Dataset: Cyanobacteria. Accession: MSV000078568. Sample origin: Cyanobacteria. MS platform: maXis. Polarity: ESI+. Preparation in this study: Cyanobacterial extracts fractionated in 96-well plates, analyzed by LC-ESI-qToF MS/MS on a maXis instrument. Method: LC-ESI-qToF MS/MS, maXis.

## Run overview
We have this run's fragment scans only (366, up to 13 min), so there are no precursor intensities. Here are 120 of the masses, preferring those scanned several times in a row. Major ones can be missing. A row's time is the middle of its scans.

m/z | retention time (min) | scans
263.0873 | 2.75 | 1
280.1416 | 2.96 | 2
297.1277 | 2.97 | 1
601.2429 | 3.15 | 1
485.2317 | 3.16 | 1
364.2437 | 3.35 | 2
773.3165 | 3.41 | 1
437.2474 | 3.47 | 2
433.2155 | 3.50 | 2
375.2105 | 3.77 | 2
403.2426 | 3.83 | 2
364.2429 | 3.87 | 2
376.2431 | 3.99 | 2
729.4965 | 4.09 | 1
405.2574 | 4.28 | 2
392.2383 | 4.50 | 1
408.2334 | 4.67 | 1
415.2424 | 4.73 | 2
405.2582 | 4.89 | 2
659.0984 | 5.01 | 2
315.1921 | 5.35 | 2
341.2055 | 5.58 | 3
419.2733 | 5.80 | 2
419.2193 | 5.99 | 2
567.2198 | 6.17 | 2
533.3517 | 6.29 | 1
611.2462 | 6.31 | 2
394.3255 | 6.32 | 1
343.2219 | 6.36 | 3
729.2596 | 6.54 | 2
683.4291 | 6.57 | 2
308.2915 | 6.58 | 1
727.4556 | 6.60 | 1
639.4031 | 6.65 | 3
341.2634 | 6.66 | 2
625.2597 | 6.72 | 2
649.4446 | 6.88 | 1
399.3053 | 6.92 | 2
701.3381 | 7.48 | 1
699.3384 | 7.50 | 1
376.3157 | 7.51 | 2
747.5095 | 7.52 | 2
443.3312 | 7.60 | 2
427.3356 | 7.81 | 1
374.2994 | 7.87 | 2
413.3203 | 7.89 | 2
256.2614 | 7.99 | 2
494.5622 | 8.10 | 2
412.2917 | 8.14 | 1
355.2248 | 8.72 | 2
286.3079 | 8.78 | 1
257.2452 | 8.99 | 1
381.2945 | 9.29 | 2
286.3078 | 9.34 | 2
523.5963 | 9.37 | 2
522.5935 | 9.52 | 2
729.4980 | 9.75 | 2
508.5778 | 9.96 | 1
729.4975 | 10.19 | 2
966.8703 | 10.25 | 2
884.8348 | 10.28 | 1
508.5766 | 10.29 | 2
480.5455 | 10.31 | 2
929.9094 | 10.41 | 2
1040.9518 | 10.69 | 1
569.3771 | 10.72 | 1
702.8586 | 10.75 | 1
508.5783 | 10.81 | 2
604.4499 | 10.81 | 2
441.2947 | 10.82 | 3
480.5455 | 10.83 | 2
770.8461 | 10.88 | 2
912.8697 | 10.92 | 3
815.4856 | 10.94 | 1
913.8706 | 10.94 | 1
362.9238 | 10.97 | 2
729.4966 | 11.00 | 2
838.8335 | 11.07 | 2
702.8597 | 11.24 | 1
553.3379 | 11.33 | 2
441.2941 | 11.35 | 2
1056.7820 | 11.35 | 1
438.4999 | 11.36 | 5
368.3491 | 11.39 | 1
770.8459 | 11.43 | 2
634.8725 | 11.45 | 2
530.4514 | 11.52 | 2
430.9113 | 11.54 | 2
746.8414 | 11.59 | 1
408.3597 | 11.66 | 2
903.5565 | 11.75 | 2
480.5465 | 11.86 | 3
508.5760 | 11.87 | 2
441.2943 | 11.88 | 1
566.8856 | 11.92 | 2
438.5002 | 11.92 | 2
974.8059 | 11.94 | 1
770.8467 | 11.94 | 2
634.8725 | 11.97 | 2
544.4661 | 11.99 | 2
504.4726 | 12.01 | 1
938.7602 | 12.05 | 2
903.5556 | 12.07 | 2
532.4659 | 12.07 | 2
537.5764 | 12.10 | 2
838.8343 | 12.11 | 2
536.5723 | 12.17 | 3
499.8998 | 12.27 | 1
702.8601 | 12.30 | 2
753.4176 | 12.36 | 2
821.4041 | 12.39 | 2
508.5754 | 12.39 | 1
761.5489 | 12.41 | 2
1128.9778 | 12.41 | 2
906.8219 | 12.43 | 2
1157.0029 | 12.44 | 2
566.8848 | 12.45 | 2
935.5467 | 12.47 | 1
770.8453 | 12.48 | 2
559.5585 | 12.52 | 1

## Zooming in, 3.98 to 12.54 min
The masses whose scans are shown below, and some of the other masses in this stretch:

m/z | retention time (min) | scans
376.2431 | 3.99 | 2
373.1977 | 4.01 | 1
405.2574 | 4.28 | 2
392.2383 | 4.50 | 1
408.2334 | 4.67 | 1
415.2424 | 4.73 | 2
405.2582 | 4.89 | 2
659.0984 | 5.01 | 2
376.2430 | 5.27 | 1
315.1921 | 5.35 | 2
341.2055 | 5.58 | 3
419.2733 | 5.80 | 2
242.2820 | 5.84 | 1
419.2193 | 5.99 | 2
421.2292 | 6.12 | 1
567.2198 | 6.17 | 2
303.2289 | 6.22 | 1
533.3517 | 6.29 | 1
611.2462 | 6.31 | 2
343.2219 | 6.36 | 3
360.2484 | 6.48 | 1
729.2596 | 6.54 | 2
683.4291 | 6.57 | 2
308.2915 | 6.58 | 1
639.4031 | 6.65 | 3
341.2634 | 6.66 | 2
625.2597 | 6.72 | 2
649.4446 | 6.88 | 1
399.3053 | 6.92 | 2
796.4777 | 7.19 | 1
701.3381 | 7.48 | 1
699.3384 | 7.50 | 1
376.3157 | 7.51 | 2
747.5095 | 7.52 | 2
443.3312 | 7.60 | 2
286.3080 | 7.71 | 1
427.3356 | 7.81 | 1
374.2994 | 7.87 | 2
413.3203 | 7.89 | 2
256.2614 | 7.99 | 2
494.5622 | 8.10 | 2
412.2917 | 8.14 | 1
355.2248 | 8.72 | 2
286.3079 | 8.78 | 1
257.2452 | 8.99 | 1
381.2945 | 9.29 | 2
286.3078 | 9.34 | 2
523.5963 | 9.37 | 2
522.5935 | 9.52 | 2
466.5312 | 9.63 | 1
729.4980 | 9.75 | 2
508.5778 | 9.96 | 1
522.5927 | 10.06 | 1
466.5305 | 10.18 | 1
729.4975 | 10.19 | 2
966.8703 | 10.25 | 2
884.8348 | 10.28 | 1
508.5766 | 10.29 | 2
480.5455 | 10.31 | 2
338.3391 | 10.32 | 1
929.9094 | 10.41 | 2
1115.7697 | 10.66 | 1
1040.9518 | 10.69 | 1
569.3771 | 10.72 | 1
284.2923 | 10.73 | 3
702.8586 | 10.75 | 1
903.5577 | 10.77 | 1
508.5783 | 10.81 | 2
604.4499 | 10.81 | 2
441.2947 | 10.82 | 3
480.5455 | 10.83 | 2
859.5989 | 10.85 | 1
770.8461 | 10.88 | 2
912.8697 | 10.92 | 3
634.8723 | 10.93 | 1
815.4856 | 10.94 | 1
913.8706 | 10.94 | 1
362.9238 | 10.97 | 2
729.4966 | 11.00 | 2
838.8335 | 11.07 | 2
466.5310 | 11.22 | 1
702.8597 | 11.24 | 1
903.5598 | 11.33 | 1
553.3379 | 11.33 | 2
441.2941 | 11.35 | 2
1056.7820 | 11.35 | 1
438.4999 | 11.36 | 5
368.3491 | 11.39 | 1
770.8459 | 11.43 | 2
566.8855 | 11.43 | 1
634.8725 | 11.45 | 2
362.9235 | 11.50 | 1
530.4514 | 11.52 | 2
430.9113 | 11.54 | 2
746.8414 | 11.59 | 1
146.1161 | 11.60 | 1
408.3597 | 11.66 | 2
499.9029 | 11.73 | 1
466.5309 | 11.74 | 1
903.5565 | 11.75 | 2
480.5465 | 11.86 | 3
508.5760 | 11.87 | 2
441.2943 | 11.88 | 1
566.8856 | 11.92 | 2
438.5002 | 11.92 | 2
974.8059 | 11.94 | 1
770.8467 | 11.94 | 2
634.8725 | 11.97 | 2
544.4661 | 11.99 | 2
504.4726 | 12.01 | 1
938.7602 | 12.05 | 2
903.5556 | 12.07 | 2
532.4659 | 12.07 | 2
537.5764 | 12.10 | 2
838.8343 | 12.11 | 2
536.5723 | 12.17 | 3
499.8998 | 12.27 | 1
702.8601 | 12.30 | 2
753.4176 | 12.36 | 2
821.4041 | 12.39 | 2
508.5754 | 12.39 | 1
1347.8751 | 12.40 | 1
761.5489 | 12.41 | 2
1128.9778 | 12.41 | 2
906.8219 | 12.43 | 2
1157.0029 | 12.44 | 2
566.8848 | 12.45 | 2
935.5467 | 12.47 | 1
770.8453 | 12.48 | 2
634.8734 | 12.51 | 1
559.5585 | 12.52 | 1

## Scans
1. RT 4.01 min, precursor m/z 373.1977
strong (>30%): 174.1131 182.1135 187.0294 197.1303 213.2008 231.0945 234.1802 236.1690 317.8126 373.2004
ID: Best ion formula, uncertain: C20H30NaO5+. This scan alone may not settle the call. Some main peaks are unassigned, so the spectrum may be mixed.

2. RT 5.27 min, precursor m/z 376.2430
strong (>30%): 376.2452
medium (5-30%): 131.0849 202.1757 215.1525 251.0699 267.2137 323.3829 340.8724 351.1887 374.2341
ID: Best ion formula, uncertain: C20H35NNaO4+. Another ion of the same compound would help confirm this.

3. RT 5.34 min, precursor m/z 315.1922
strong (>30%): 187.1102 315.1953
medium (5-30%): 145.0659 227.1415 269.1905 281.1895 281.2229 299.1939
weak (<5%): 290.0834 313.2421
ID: Tentatively CC(C)c1ccc2c(c1)C(=O)CC1C(C)(C(=O)O)CCCC21C or a related isomer (C20H26O3, [M+H]+).

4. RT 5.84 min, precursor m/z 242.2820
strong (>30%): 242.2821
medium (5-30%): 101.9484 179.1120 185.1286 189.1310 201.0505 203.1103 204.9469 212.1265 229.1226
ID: Best ion formula, uncertain: C16H36N+. This scan alone may not settle the call.

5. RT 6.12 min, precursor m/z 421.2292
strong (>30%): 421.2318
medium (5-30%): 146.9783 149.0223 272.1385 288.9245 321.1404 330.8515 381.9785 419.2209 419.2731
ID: Best ion formula, uncertain: C18H39NaO7P+. This scan alone may not settle the call.

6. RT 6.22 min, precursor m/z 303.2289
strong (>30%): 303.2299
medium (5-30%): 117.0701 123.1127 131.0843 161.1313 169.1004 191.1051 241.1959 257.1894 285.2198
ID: Precursor loses H2O to 285.2198. Best ion formula, uncertain: C20H31O2+.

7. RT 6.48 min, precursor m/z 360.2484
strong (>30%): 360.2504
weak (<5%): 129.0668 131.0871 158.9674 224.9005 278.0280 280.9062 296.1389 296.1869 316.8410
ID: Best ion formula, uncertain: C20H35NNaO3+. Another ion of the same compound would help confirm this.

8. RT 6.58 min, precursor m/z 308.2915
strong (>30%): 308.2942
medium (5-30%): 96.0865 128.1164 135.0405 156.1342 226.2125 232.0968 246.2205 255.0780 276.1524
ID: Best ion formula, uncertain: C18H39NNaO+. Another ion of the same compound would help confirm this.

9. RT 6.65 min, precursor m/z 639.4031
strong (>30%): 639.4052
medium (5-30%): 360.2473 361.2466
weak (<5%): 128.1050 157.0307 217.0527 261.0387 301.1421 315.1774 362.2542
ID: Best ion formula, uncertain: C33H60NaO10+. Another ion of the same compound would help confirm this.

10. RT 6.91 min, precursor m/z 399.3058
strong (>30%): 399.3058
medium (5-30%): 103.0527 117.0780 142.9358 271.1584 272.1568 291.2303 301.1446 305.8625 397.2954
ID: Best ion formula, uncertain: C21H44NaO5+. Another ion of the same compound would help confirm this.

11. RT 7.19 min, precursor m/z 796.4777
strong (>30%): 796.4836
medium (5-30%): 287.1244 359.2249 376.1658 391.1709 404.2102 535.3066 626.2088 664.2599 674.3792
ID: Best ion formula, uncertain: C40H69NNaO13+. The selected precursor is its M+2 isotope peak.

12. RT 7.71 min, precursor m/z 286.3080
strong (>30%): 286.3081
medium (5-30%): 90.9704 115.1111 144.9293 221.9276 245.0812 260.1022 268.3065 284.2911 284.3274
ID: The ion is C18H40NO+. This scan alone may not settle the call.

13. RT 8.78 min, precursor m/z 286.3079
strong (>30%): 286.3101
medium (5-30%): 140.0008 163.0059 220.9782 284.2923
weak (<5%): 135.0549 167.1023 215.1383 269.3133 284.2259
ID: The ion is C18H40NO+. This scan alone may not settle the call.

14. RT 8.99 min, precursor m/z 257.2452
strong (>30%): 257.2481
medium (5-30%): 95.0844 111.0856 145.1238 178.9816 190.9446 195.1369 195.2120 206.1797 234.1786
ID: Best ion formula, uncertain: C16H33O2+. This scan alone may not settle the call.

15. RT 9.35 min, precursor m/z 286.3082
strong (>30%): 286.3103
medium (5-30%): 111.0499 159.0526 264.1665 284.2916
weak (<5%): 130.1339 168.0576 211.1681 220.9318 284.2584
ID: Best ion formula, uncertain: C18H40NO+. This scan alone may not settle the call.

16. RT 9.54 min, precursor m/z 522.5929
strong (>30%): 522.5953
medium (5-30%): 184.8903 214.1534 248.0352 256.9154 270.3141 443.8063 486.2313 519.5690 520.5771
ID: Best ion formula, uncertain: C36H76N+. This scan alone may not settle the call.

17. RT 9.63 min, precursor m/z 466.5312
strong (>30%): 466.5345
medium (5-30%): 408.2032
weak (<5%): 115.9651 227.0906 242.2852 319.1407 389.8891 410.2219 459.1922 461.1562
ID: Best ion formula, uncertain: C32H68N+. This scan alone may not settle the call.

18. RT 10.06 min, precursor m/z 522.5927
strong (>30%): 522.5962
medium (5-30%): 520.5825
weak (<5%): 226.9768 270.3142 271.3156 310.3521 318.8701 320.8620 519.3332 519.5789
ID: Best ion formula, uncertain: C36H76N+. This scan alone may not settle the call.

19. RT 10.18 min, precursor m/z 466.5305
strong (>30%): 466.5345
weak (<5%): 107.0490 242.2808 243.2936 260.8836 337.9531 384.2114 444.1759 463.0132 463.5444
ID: Best ion formula, uncertain: C32H68N+. This scan alone may not settle the call.

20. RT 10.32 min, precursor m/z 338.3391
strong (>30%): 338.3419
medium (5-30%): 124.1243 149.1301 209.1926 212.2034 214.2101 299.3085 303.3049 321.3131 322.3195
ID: Precursor loses NH3 to 321.3131. Peaks explained: 321.3131 C22H41O+, 303.3049 C22H39+. Probably FA 22:1 amide, C22H43NO, as [M+H]+.

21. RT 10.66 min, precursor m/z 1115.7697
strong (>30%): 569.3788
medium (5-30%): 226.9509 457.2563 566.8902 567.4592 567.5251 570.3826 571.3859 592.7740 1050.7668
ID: Best ion formula, uncertain: C66H108NaO12+. Another ion of the same compound would help confirm this. Some main peaks are unassigned, so the spectrum may be mixed.

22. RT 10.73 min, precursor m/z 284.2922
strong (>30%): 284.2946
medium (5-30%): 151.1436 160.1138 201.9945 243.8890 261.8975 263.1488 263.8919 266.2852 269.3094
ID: Best ion formula, uncertain: C18H38NO+. This scan alone may not settle the call.

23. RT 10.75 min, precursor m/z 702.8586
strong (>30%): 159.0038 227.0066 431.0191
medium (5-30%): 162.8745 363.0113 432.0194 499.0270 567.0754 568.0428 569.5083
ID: Likely salt cluster ion. This scan alone may not settle the call.

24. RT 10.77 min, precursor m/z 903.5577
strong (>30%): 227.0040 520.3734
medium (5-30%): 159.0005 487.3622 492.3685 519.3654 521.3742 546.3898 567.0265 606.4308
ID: Likely formula C55H74N4O7 ([M+H]+, ion C55H75N4O7+). This scan alone may not settle the call.
Possible structures for C55H74N4O7 [M+H]+ (probability):
C=Cc1c(C)c2cc3nc(c4c5nc(cc6[nH]c(cc1[nH]2)c(C)c6CC)C(C)=C5C(=O)OC4(O)C(=O)OC)C(CCC(=O)OCC=C(C)CCCC(C)CCCC(C)CCCC(C)C)C3C: 8%
CCC1=C(C)C2=NC1=CC1=C(C)C3=C(O)C(O)(C(=O)OC)C(=C4NC(=CC5=NC(=C2)C(C(C)=O)=C5C)C(C)C4CCC(=O)OCC=C(C)CCCC(C)CCCC(C)CCCC(C)C)C3=N1: 3%
other: 89%

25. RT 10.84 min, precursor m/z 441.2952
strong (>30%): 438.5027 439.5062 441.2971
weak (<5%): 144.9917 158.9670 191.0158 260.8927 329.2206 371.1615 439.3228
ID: Best ion formula, uncertain: C26H42NaO4+.

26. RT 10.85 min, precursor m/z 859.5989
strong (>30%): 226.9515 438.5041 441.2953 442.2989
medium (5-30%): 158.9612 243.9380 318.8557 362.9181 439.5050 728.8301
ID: The ion is C52H84NaO8+. This scan alone may not settle the call. Some main peaks are unassigned, so the spectrum may be mixed.

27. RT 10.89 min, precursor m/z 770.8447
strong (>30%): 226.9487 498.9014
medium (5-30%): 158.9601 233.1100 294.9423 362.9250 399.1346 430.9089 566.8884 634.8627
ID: Reads as salt cluster ion (C11H7O18F6Na10+). This scan alone may not settle the call.

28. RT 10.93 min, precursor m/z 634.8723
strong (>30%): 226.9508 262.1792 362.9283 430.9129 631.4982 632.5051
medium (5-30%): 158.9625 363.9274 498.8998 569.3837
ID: Likely salt cluster ion. This scan alone may not settle the call.

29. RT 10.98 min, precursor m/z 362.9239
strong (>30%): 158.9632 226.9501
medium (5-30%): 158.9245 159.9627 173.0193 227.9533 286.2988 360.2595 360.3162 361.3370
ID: Likely salt cluster ion.

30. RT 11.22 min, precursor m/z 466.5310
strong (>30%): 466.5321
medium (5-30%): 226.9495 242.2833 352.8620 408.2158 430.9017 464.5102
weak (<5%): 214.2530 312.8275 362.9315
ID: Best ion formula, uncertain: C32H68N+. This scan alone may not settle the call.

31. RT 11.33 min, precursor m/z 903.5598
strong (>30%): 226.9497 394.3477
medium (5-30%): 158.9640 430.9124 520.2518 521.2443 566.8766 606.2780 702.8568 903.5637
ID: Best ion formula, uncertain: C55H75N4O7+. This scan alone may not settle the call. Some main peaks are unassigned, so the spectrum may be mixed.

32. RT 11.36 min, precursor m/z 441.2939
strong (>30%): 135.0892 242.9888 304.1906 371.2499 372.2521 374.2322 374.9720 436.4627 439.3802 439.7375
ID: Best ion formula, uncertain: C26H42NaO4+. This scan alone may not settle the call.

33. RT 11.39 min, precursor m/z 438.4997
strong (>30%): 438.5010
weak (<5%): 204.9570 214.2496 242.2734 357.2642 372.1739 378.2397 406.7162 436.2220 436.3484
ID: Best ion formula, uncertain: C30H64N+. This scan alone may not settle the call.

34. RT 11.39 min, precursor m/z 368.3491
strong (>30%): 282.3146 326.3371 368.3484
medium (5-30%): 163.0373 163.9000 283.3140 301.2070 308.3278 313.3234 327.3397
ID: Precursor loses C2H2O to 326.3371. Assigned product ions: 308.3278 C21H42N+, 282.3146 C19H40N+. Best ion formula, uncertain: C23H46NO2+.

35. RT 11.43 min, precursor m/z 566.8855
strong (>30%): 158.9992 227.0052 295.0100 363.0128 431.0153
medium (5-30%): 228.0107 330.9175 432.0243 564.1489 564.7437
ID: Likely salt cluster ion. This scan alone may not settle the call.

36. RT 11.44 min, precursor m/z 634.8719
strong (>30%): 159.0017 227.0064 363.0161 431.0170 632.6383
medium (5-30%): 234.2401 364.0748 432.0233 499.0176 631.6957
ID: Likely salt cluster ion. This scan alone may not settle the call.

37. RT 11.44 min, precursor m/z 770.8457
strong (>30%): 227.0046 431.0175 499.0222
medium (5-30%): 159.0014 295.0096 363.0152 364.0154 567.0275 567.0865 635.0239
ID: Likely salt cluster ion. This scan alone may not settle the call.

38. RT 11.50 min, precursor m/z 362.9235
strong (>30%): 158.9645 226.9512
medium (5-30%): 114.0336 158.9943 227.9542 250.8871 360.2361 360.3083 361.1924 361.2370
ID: Likely salt cluster ion.

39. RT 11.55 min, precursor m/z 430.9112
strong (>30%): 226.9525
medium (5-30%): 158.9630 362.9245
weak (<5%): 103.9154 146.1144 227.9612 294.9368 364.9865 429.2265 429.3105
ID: Likely salt cluster ion.

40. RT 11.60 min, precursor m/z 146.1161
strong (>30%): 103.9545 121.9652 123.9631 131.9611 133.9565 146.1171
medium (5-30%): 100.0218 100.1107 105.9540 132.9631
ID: Likely inorganic or metal-containing ion.

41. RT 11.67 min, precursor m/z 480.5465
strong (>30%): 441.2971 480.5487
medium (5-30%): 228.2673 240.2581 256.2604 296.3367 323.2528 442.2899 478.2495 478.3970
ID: Best ion formula, uncertain: C33H70N+. This scan alone may not settle the call.

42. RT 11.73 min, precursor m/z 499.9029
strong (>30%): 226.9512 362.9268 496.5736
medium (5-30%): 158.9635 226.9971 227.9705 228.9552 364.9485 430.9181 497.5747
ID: Likely inorganic or metal-containing ion.

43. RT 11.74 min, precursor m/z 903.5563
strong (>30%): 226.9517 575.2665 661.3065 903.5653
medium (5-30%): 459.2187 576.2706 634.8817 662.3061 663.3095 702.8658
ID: Likely formula C55H74N4O7 ([M+H]+, ion C55H75N4O7+). Likely class: Tetrapyrroles and derivatives. This scan alone may not settle the call.
Possible structures for C55H74N4O7 [M+H]+ (probability):
C=Cc1c(C)c2cc3nc(c4c5nc(cc6[nH]c(cc1[nH]2)c(C)c6CC)C(C)=C5C(=O)OC4(O)C(=O)OC)C(CCC(=O)OCC=C(C)CCCC(C)CCCC(C)CCCC(C)C)C3C: 9%
CCC1=C(C)C2=NC1=CC1=C(C)C3=C(O)C(O)(C(=O)OC)C(=C4NC(=CC5=NC(=C2)C(C(C)=O)=C5C)C(C)C4CCC(=O)OCC=C(C)CCCC(C)CCCC(C)CCCC(C)C)C3=N1: 3%
other: 88%

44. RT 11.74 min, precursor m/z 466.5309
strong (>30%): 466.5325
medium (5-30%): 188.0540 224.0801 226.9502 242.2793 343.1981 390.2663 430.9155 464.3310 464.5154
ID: Best ion formula, uncertain: C32H68N+. This scan alone may not settle the call.

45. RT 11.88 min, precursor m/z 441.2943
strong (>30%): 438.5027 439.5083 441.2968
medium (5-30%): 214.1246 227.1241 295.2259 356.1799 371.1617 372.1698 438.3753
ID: Best ion formula, uncertain: C26H42NaO4+. This scan alone may not settle the call. Some main peaks are unassigned, so the spectrum may be mixed.

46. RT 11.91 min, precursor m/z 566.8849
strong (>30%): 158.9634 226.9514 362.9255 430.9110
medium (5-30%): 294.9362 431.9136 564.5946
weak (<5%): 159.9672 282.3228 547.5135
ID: Likely salt cluster ion.

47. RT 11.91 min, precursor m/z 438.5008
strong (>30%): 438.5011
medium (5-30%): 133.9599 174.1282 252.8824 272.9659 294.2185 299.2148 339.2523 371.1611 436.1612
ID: Best ion formula, uncertain: C30H64N+. This scan alone may not settle the call.

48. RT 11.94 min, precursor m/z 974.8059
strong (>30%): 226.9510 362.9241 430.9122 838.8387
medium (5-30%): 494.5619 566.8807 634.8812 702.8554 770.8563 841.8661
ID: Reads as salt cluster ion (C14H14O28Na15+). This scan alone may not settle the call.

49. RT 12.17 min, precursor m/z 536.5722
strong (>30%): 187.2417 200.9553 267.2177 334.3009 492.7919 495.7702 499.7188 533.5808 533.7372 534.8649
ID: Best ion formula, uncertain: C36H74NO+. This scan alone may not settle the call.

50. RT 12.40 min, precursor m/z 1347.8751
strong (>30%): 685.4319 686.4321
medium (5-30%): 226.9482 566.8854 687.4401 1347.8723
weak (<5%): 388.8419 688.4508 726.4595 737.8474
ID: Best ion formula, uncertain: C84H126NaO8P2+. Another ion of the same compound would help confirm this. Some main peaks are unassigned, so the spectrum may be mixed.

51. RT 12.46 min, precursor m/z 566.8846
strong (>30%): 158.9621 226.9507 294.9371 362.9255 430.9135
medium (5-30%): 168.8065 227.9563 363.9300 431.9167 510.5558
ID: Likely salt cluster ion.

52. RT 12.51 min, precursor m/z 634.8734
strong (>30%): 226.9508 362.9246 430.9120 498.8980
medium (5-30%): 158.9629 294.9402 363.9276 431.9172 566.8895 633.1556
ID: Likely salt cluster ion.

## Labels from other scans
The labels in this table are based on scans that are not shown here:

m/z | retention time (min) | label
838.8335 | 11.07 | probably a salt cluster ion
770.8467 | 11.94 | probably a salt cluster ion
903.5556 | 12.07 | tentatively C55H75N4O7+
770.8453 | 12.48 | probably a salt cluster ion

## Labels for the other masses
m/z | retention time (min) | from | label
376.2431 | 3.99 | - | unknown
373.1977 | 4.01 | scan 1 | tentatively C20H30NaO5+ (the spectrum may be mixed)
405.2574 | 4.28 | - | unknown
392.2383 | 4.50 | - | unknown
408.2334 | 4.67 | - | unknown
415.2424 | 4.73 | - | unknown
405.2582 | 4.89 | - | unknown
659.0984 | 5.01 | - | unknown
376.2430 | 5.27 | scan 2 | tentatively C20H35NNaO4+
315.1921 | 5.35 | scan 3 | tentatively CC(C)c1ccc2c(c1)C(=O)CC1C(C)(C(=O)O)CCCC21C or an isomer, C20H26O3 [M+H]+
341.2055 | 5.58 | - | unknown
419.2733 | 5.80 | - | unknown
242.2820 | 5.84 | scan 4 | tentatively C16H36N+
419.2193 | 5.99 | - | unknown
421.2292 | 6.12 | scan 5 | tentatively C18H39NaO7P+
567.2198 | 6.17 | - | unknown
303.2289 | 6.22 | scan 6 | tentatively C20H31O2+
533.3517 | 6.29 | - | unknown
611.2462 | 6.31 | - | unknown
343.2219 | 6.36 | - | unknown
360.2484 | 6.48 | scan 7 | tentatively C20H35NNaO3+
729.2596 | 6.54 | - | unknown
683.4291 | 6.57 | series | likely an ethoxylated polymer, in a series with steps of C2H4O
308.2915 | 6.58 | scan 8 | tentatively C18H39NNaO+
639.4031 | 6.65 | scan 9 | tentatively C33H60NaO10+, in a PEG-type series, so probably a contaminant
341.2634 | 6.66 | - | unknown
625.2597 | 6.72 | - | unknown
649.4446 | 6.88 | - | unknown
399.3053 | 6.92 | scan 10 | tentatively C21H44NaO5+
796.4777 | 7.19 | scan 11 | perhaps an isotope peak of C40H69NNaO13+
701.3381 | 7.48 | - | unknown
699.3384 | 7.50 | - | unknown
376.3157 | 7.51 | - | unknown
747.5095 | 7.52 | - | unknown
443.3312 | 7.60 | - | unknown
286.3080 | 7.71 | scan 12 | probably C18H40NO+
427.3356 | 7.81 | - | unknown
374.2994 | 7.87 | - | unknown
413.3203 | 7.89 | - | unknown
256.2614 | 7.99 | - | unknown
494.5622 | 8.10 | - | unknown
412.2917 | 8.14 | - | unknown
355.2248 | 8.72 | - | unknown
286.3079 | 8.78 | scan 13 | probably C18H40NO+
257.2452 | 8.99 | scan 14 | tentatively C16H33O2+
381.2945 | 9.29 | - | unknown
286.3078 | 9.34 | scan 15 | tentatively C18H40NO+
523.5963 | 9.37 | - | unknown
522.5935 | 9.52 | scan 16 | tentatively C36H76N+
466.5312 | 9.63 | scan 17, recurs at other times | tentatively C32H68N+ (perhaps background, or a peak's tail)
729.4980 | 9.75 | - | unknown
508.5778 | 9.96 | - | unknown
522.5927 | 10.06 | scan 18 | tentatively C36H76N+
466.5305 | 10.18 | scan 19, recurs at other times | tentatively C32H68N+ (perhaps background, or a peak's tail)
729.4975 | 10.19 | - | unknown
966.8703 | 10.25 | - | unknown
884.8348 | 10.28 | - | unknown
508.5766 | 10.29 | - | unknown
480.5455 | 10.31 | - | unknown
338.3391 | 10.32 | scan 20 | likely FA 22:1 amide, C22H43NO [M+H]+, usually a lab contaminant
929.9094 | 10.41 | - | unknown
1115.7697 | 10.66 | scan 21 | tentatively C66H108NaO12+ (the spectrum may be mixed)
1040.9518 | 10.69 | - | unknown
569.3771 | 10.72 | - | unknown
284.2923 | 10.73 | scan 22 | tentatively C18H38NO+
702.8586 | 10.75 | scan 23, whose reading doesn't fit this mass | unknown
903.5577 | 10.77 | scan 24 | probably C55H74N4O7 [M+H]+
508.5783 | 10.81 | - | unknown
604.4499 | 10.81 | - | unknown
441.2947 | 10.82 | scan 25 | tentatively C26H42NaO4+
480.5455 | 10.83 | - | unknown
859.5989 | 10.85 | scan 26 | probably C52H84NaO8+ (the spectrum may be mixed)
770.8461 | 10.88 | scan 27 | probably a salt cluster ion
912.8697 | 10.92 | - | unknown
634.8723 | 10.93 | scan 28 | probably a salt cluster ion
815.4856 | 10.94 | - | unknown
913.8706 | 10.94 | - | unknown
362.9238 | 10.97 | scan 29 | probably a salt cluster ion
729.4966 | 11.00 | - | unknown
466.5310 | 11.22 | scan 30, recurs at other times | tentatively C32H68N+ (perhaps background, or a peak's tail)
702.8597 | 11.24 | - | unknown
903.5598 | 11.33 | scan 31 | tentatively C55H75N4O7+ (the spectrum may be mixed)
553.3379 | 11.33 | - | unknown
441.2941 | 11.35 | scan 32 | tentatively C26H42NaO4+
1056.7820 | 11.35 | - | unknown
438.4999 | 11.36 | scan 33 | tentatively C30H64N+
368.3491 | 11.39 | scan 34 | tentatively C23H46NO2+
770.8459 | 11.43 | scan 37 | probably a salt cluster ion
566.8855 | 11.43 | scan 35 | probably a salt cluster ion
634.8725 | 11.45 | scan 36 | probably a salt cluster ion
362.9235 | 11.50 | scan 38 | probably a salt cluster ion
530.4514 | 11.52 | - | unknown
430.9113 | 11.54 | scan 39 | probably a salt cluster ion
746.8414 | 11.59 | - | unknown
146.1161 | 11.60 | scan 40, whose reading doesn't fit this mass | unknown
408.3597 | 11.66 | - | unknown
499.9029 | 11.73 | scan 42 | probably an inorganic or metal-containing ion
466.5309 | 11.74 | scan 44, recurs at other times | tentatively C32H68N+ (perhaps background, or a peak's tail)
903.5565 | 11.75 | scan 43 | probably C55H74N4O7 [M+H]+
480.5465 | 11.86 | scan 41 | tentatively C33H70N+
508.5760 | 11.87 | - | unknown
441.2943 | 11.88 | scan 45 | tentatively C26H42NaO4+ (the spectrum may be mixed)
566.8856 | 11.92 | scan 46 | probably a salt cluster ion
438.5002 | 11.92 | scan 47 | tentatively C30H64N+
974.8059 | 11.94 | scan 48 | probably a salt cluster ion
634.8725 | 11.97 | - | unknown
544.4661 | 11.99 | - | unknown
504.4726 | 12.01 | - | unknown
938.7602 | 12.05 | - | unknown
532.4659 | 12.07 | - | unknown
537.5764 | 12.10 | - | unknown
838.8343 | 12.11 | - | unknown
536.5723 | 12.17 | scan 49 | tentatively C36H74NO+
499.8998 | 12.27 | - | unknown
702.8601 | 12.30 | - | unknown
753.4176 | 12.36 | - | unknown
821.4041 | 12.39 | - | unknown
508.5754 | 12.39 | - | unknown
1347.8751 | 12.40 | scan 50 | tentatively C84H126NaO8P2+ (the spectrum may be mixed)
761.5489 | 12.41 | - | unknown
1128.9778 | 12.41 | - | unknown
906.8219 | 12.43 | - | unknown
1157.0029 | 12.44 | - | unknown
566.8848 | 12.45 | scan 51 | probably a salt cluster ion
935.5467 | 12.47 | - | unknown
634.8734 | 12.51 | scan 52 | probably a salt cluster ion
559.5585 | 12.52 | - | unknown